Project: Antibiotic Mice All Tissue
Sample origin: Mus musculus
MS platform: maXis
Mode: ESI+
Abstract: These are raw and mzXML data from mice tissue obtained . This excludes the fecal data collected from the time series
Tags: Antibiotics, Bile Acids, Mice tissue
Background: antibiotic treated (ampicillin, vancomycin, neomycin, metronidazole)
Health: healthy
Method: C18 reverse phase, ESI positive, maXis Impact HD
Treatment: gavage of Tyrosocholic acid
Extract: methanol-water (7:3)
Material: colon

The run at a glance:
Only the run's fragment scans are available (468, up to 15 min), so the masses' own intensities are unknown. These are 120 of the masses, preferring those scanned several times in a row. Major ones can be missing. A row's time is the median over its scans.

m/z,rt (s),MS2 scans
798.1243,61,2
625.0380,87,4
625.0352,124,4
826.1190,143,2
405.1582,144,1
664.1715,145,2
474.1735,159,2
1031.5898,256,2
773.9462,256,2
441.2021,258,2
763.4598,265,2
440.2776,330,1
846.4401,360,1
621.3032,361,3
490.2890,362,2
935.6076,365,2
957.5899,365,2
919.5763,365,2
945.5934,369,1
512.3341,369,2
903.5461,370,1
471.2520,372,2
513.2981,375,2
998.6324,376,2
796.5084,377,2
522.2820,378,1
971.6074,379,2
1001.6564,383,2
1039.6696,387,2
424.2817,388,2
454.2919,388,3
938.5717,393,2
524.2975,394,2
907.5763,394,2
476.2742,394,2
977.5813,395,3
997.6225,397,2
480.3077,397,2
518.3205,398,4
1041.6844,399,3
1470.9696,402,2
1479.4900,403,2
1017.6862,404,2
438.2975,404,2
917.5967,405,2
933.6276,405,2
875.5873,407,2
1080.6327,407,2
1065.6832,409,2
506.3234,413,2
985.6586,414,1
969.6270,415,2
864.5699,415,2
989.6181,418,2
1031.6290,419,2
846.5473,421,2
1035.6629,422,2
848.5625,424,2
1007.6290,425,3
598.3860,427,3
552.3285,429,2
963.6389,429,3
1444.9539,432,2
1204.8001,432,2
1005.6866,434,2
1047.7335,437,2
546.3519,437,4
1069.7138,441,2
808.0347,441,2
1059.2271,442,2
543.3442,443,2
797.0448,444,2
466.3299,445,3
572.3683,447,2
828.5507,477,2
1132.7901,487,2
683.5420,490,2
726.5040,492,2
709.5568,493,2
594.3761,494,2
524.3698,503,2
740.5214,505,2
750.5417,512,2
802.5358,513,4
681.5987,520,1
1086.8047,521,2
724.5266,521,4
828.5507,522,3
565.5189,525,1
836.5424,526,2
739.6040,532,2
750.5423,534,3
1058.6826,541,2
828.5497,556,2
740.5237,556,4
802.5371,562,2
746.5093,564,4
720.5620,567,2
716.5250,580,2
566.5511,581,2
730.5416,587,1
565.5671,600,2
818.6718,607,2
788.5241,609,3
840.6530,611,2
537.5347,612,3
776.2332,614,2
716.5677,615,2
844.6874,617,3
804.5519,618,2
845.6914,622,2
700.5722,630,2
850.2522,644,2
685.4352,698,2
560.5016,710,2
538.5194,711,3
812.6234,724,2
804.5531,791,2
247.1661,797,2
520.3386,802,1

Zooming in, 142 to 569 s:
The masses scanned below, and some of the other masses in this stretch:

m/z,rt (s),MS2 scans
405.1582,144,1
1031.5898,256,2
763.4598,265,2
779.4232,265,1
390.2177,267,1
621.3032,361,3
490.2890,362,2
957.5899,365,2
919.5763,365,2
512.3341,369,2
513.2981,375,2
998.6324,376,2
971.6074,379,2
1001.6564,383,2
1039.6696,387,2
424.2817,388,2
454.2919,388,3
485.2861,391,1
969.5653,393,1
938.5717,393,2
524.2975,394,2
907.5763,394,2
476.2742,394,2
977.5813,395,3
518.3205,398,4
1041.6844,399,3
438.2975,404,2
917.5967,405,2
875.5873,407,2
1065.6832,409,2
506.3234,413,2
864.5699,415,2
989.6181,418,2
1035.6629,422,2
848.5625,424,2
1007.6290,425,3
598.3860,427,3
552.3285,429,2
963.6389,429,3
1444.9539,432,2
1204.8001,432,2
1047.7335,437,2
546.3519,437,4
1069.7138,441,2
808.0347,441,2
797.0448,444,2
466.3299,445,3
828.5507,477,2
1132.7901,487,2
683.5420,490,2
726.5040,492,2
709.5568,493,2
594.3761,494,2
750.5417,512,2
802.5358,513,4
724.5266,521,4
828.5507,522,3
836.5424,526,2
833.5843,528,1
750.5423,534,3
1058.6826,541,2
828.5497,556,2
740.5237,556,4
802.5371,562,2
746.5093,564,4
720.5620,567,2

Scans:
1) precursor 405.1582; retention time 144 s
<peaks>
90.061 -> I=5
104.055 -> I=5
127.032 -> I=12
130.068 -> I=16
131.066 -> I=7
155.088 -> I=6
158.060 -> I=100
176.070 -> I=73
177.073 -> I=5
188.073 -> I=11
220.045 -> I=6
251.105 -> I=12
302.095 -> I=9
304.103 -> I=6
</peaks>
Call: Candidate ion formulas, none certain: C19H25N4O4S+ 0.38.

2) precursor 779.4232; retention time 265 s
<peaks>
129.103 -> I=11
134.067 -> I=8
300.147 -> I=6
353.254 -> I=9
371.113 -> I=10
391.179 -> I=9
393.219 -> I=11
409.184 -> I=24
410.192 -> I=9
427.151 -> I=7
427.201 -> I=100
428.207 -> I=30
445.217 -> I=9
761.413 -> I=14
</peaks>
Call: Mass differences fit H2O to 761.413. By mass alone: 129.103 C6H13N2O+.

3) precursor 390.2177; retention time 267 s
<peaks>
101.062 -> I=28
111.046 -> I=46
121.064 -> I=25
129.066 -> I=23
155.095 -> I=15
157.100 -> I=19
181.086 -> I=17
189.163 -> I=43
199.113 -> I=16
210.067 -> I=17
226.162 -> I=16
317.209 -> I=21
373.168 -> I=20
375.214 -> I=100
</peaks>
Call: By mass alone: 129.066 C5H9N2O2+.

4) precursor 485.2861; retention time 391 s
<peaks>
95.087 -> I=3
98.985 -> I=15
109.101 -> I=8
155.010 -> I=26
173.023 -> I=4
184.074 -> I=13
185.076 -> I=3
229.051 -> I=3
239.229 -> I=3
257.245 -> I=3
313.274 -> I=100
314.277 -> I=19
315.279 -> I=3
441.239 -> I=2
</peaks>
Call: [M+H]+ of C22H45O9P. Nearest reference: LPG 16:0; the fit is partial. Branching and the place of the chain on the backbone are not determined. (lysophosphatidylglycerol).
Fragment ions:
- 109.101: C8H13+
- 155.010: C3H8O5P+
- 313.274: C19H37O3+

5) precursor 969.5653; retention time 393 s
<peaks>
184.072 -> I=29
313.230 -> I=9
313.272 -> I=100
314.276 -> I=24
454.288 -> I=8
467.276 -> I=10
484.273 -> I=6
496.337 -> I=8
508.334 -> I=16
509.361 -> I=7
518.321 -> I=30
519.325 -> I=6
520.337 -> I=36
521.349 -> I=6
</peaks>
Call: Appears at about the same time as scan 4, and the two masses fit one molecule, C22H45O9P, as [M+H]+ there and [2M+H]+ here. So this ion is probably C44H91O18P2+.

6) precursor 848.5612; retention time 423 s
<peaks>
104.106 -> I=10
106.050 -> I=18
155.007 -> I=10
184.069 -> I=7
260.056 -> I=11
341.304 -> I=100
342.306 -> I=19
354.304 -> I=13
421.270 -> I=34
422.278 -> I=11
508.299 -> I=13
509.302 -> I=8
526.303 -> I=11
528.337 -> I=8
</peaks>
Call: A weak lead: PS 38:2;O2, C44H82NO12P, [M+H]+. (p = 0.64).
Fragment ions:
- 104.106: C5H14NO+
- 106.050: C3H8NO3+
- 260.056: C13H10NO5+
- 341.304: C21H41O3+
- 421.270: C21H42O6P+
- 526.303: C27H44NO9+

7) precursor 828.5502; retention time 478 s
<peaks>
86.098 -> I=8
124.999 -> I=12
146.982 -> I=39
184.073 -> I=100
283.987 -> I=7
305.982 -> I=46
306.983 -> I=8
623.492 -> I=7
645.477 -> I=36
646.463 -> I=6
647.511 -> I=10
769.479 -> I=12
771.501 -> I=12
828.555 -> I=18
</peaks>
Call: Best ion formula, uncertain: C48H79NO8P+. (p = 0.76).
Fragment ions:
- 769.479: C45H70O8P+ (loss of C3H9N)
- 828.555: precursor

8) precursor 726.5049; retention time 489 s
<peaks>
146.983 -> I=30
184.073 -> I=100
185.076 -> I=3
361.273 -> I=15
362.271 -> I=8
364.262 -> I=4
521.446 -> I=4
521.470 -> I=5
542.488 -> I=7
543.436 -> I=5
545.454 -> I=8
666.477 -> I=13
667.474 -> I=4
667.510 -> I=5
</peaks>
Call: Likely formula C40H72NO8P ([M+H]+, ion C40H73NO8P+). (p = 0.90). Likely class: Glycerophospholipids.
Fragment ions:
- 361.273: C23H37O3+
- 545.454: C35H61O4+

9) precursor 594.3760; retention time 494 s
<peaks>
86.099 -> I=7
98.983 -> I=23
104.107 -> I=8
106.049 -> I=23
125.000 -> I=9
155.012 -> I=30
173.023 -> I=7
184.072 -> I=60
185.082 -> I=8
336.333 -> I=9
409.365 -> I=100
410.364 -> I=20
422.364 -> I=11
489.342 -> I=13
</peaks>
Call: Best ion formula, uncertain: C29H57NO9P+. (p = 0.79). Likely class: Glycerophospholipids.
Fragment ions:
- 98.983: H4O4P+
- 104.107: C5H14NO+
- 106.049: C3H8NO3+
- 125.000: C2H6O4P+
- 185.082: C9H13O4+
- 410.364: C25H48NO3+
- 422.364: C26H48NO3+

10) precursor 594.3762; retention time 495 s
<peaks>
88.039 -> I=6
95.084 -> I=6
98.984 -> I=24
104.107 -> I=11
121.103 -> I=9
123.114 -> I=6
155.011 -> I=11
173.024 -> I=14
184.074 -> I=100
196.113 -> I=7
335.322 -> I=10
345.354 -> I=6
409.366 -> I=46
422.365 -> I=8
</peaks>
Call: A weak lead: PS O-23:1, C29H56NO9P, [M+H]+. (p = 0.52).
Fragment ions:
- 88.039: C3H6NO2+
- 98.984: H4O4P+
- 104.107: C5H14NO+
- 155.011: C3H8O5P+
- 196.113: C14H14N+
- 409.366: C26H49O3+
- 422.365: C26H48NO3+

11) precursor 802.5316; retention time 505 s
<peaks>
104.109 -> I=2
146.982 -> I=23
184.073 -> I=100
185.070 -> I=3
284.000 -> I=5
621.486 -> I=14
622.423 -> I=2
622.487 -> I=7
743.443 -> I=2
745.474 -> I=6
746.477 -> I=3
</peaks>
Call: Ion formula C44H78NNaO8P+; adduct and structure open. (p = 0.92). Likely class: Glycerophospholipids. A better scan would help confirm this.
Fragment ions:
- 146.982: C2H5NaO4P+

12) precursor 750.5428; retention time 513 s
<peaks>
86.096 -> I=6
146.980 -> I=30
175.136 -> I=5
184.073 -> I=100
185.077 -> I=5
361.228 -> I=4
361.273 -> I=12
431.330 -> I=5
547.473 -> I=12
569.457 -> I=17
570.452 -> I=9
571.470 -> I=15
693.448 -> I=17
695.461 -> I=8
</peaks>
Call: Best ion formula, uncertain: C43H77NO7P+. (p = 0.68).
Fragment ions:
- 86.096: C5H12N+
- 361.273: C23H37O3+
- 431.330: C24H48O4P+
- 547.473: C35H63O4+
- 571.470: C37H63O4+

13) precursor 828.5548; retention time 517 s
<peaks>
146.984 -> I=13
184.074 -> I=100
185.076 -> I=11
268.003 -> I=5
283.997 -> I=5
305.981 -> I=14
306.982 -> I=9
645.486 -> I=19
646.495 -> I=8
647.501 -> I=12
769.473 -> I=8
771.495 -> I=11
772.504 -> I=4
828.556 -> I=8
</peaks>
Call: Best ion formula, uncertain: C46H80NNaO8P+. (p = 0.89). Likely class: Glycerophospholipids.
Fragment ions:
- 146.984: C4H4O4P+
- 771.495: C43H73NaO8P+ (loss of C3H7N)
- 828.556: precursor

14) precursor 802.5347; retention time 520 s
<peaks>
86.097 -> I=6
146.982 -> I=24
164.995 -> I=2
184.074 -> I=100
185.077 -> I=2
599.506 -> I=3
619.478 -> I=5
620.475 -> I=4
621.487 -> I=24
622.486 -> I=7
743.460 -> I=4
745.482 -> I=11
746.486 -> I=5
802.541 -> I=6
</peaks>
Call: Ion formula C44H78NNaO8P+; adduct and structure open. (p = 0.94).
Fragment ions:
- 86.097: C5H12N+
- 146.982: C2H5NaO4P+
- 802.541: precursor

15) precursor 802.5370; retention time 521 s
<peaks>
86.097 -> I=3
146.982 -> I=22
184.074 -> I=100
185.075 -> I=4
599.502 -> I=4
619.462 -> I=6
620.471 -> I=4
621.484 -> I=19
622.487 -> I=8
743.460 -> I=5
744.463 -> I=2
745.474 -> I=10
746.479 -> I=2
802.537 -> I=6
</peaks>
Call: Ion formula C44H78NNaO8P+; adduct and structure open. A better scan would help confirm this. (p = 0.92).
Fragment ions:
- 146.982: C2H5NaO4P+
- 743.460: C41H69NaO8P+ (loss of C3H9N)
- 802.537: precursor

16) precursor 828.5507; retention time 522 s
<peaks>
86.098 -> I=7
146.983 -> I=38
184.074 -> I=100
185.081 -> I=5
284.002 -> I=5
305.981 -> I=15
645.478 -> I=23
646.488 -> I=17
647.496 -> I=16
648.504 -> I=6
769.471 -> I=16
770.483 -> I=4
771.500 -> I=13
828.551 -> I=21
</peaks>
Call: Best ion formula, uncertain: C46H80NNaO8P+. (p = 0.89). Likely class: Glycerophospholipids.
Fragment ions:
- 146.983: C2H5NaO4P+
- 185.081: C9H13O4+
- 828.551: precursor

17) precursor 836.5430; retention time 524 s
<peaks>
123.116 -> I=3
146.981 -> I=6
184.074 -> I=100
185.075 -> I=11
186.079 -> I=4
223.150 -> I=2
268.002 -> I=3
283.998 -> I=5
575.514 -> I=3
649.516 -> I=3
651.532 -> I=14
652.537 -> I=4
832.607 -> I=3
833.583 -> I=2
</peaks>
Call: Likely formula C46H78NO10P ([M+H]+, ion C46H79NO10P+). (p = 0.93)

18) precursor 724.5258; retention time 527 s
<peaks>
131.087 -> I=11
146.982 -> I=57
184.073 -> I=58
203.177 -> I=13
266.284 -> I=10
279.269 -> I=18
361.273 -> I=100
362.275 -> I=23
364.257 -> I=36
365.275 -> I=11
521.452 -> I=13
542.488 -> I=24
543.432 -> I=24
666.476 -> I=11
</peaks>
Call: Ion formula C41H75NO7P+; adduct and structure open. (p = 0.99). Likely class: Glycerophospholipids.
Fragment ions:
- 266.284: C18H36N+
- 279.269: C19H35O+
- 361.273: C23H37O3+

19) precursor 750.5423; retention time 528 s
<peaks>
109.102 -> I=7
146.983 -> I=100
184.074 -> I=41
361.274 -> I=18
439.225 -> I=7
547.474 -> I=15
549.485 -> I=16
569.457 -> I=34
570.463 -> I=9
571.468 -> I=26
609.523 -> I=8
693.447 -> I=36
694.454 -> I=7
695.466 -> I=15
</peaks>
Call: Best ion formula, uncertain: C43H77NO7P+. Much of the strong signal is not assigned to this ion.

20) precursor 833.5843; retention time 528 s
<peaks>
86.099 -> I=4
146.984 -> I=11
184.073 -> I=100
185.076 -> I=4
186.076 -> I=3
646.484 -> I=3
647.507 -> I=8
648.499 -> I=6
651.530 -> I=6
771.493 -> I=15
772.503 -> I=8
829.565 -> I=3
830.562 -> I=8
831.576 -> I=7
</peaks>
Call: A weak lead: PC 40:7, C48H82NO8P, [M+H]+. The selected precursor is its M+1 isotope peak. (p = 0.70)

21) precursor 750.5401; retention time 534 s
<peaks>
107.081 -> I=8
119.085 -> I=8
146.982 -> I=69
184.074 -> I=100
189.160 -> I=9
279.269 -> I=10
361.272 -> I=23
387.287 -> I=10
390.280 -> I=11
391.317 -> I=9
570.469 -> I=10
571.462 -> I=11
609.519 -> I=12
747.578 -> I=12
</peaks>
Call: Best ion formula, uncertain: C43H77NO7P+. (p = 0.76). Likely class: Glycerophospholipids.
Fragment ions:
- 119.085: C9H11+
- 279.269: C19H35O+
- 361.272: C23H37O3+
- 390.280: C27H36NO+
- 570.469: C40H60NO+

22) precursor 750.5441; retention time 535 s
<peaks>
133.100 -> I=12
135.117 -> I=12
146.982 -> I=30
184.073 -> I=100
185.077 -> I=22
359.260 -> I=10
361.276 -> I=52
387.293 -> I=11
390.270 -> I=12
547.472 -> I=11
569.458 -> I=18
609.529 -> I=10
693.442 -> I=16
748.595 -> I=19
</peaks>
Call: Best ion formula, uncertain: C43H77NO7P+. (p = 0.59). Likely class: Glycerophospholipids.
Fragment ions:
- 135.117: C10H15+
- 359.260: C23H35O3+
- 387.293: C28H37N+•
- 547.472: C35H63O4+
- 569.458: C37H61O4+

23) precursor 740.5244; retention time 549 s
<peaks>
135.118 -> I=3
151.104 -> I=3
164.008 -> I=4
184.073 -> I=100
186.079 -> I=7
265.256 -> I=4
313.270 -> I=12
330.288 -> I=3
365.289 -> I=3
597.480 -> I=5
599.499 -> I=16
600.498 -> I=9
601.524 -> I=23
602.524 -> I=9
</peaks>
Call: Ion formula C41H75NO8P+; adduct and structure open. (p = 0.94). Likely class: Glycerophospholipids. A better scan would help confirm this.
Fragment ions:
- 600.498: C38H66NO4+

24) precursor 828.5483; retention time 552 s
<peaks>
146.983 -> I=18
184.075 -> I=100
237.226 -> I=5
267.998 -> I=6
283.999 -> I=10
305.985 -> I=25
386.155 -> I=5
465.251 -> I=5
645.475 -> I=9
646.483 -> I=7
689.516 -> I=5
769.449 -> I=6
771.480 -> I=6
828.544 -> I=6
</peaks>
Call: Best ion formula, uncertain: C48H79NO8P+. A better scan would help confirm this. (p = 0.64).
Fragment ions:
- 386.155: C28H20NO+
- 689.516: C45H69O5+

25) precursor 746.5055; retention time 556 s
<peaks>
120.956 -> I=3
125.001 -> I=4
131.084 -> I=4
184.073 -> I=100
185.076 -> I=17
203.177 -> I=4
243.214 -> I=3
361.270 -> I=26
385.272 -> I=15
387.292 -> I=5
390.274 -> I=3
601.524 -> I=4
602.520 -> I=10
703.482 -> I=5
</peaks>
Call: Best ion formula, uncertain: C41H74NNaO7P+. (p = 0.59).
Fragment ions:
- 361.270: C21H38NaO3+

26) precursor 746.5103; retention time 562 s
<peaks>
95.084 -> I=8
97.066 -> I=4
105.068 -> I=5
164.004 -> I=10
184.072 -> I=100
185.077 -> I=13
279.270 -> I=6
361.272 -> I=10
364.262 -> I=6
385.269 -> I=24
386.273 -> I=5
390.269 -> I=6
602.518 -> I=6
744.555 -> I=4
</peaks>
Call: Ion formula C41H74NNaO7P+; adduct and structure open. (p = 0.94) Likely class: Glycerophospholipids. This ion alone may not settle the call.

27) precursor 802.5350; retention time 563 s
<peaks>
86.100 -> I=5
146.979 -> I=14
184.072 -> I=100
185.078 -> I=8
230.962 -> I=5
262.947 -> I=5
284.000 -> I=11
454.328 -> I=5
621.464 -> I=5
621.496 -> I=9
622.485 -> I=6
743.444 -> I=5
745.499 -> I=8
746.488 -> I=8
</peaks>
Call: Best ion formula, uncertain: C46H77NO8P+. (p = 0.80). Likely class: Glycerophospholipids.
Fragment ions:
- 454.328: C22H49NO6P+
- 622.485: C40H64NO4+

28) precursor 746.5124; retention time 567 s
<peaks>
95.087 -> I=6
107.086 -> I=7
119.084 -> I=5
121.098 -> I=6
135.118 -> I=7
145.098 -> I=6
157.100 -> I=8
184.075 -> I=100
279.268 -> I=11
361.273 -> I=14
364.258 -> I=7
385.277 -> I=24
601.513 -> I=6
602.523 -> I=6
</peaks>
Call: Best ion formula, uncertain: C43H73NO7P+. (p = 0.77).
Fragment ions:
- 107.086: C8H11+
- 135.118: C10H15+
- 279.268: C19H35O+
- 361.273: C23H37O3+
- 385.277: C28H35N+•

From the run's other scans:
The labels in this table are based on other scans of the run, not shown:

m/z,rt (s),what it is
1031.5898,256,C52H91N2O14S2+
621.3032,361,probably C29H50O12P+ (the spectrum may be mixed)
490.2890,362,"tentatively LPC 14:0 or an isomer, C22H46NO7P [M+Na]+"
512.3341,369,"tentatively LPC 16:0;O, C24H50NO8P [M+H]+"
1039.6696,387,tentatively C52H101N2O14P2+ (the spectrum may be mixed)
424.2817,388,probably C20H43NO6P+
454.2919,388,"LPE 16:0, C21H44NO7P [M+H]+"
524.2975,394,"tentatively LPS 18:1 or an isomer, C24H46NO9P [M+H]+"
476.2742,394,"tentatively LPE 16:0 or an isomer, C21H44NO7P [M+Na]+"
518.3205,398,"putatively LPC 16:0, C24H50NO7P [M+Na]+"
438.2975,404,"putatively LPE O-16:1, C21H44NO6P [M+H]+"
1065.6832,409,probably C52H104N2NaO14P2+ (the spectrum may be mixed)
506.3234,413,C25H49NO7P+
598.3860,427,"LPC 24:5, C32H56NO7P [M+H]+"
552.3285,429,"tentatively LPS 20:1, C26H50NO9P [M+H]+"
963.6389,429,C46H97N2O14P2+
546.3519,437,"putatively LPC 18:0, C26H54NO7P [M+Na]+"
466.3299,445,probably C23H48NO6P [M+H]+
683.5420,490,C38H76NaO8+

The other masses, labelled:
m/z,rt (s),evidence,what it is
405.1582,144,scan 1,unassigned
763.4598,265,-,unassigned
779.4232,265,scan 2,unassigned
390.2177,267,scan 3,unassigned
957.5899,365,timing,probably [2M+Na]+ of the molecule that gives 490.2890 (tentatively LPC 14:0 or an isomer)
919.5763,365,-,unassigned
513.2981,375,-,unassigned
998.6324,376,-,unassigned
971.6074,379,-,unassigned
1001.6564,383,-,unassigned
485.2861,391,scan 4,"tentatively LPG 16:0 or an isomer, C22H45O9P [M+H]+"
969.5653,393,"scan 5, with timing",probably [2M+H]+ of the molecule that gives 485.2861 (tentatively LPG 16:0 or an isomer)
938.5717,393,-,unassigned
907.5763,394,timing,probably [2M+H]+ of the molecule that gives 476.2742 (tentatively LPE 16:0 or an isomer)
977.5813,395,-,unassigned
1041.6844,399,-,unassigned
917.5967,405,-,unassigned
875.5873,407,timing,probably [2M+H]+ of the molecule that gives 438.2975 (putatively LPE O-16:1)
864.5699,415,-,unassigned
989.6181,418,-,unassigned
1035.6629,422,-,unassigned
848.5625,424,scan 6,"tentatively PS 38:2;O2, C44H82NO12P [M+H]+"
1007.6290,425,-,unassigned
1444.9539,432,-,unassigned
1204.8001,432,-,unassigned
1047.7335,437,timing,probably [2M+H]+ of the molecule that gives 546.3519 (putatively LPC 18:0)
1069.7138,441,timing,probably [2M+Na]+ of the molecule that gives 546.3519 (putatively LPC 18:0)
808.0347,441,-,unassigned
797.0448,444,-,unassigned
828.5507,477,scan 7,tentatively C48H79NO8P+
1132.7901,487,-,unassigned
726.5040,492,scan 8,probably C40H72NO8P [M+H]+
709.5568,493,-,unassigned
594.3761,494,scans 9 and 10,"tentatively PS O-23:1, C29H56NO9P [M+H]+"
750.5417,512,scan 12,tentatively C43H77NO7P+
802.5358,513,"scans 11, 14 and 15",probably C44H78NNaO8P+
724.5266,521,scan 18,C41H75NO7P+
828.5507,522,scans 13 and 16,tentatively C46H80NNaO8P+
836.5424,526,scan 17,probably C46H78NO10P [M+H]+
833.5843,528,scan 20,perhaps an isotope peak of C48H83NO8P+
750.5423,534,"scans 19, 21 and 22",tentatively C43H77NO7P+ (the spectrum may be mixed)
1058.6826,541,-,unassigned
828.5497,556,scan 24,tentatively C48H79NO8P+
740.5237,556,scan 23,probably C41H75NO8P+
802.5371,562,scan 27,tentatively C46H77NO8P+
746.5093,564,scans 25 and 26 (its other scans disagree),tentatively C41H74NNaO7P+
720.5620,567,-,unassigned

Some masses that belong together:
- At 362 s, 2 masses probably come from one molecule, tentatively LPC 14:0 or an isomer (C22H46NO7P): 490.2890 [M+Na]+ and 957.5899 [2M+Na]+.
- At 391 s, 2 masses probably come from one molecule, tentatively LPG 16:0 or an isomer (C22H45O9P): 485.2861 [M+H]+ and 969.5653 [2M+H]+.
- At 394 s, 2 masses probably come from one molecule, tentatively LPE 16:0 or an isomer (C21H44NO7P): 476.2742 [M+Na]+ and 907.5763 [2M+H]+.
- At 404 s, 2 masses probably come from one molecule, putatively LPE O-16:1 (C21H44NO6P): 438.2975 [M+H]+ and 875.5873 [2M+H]+.
- At 437 s, 3 masses probably come from one molecule, putatively LPC 18:0 (C26H54NO7P): 546.3519 [M+Na]+, 1047.7335 [2M+H]+ and 1069.7138 [2M+Na]+.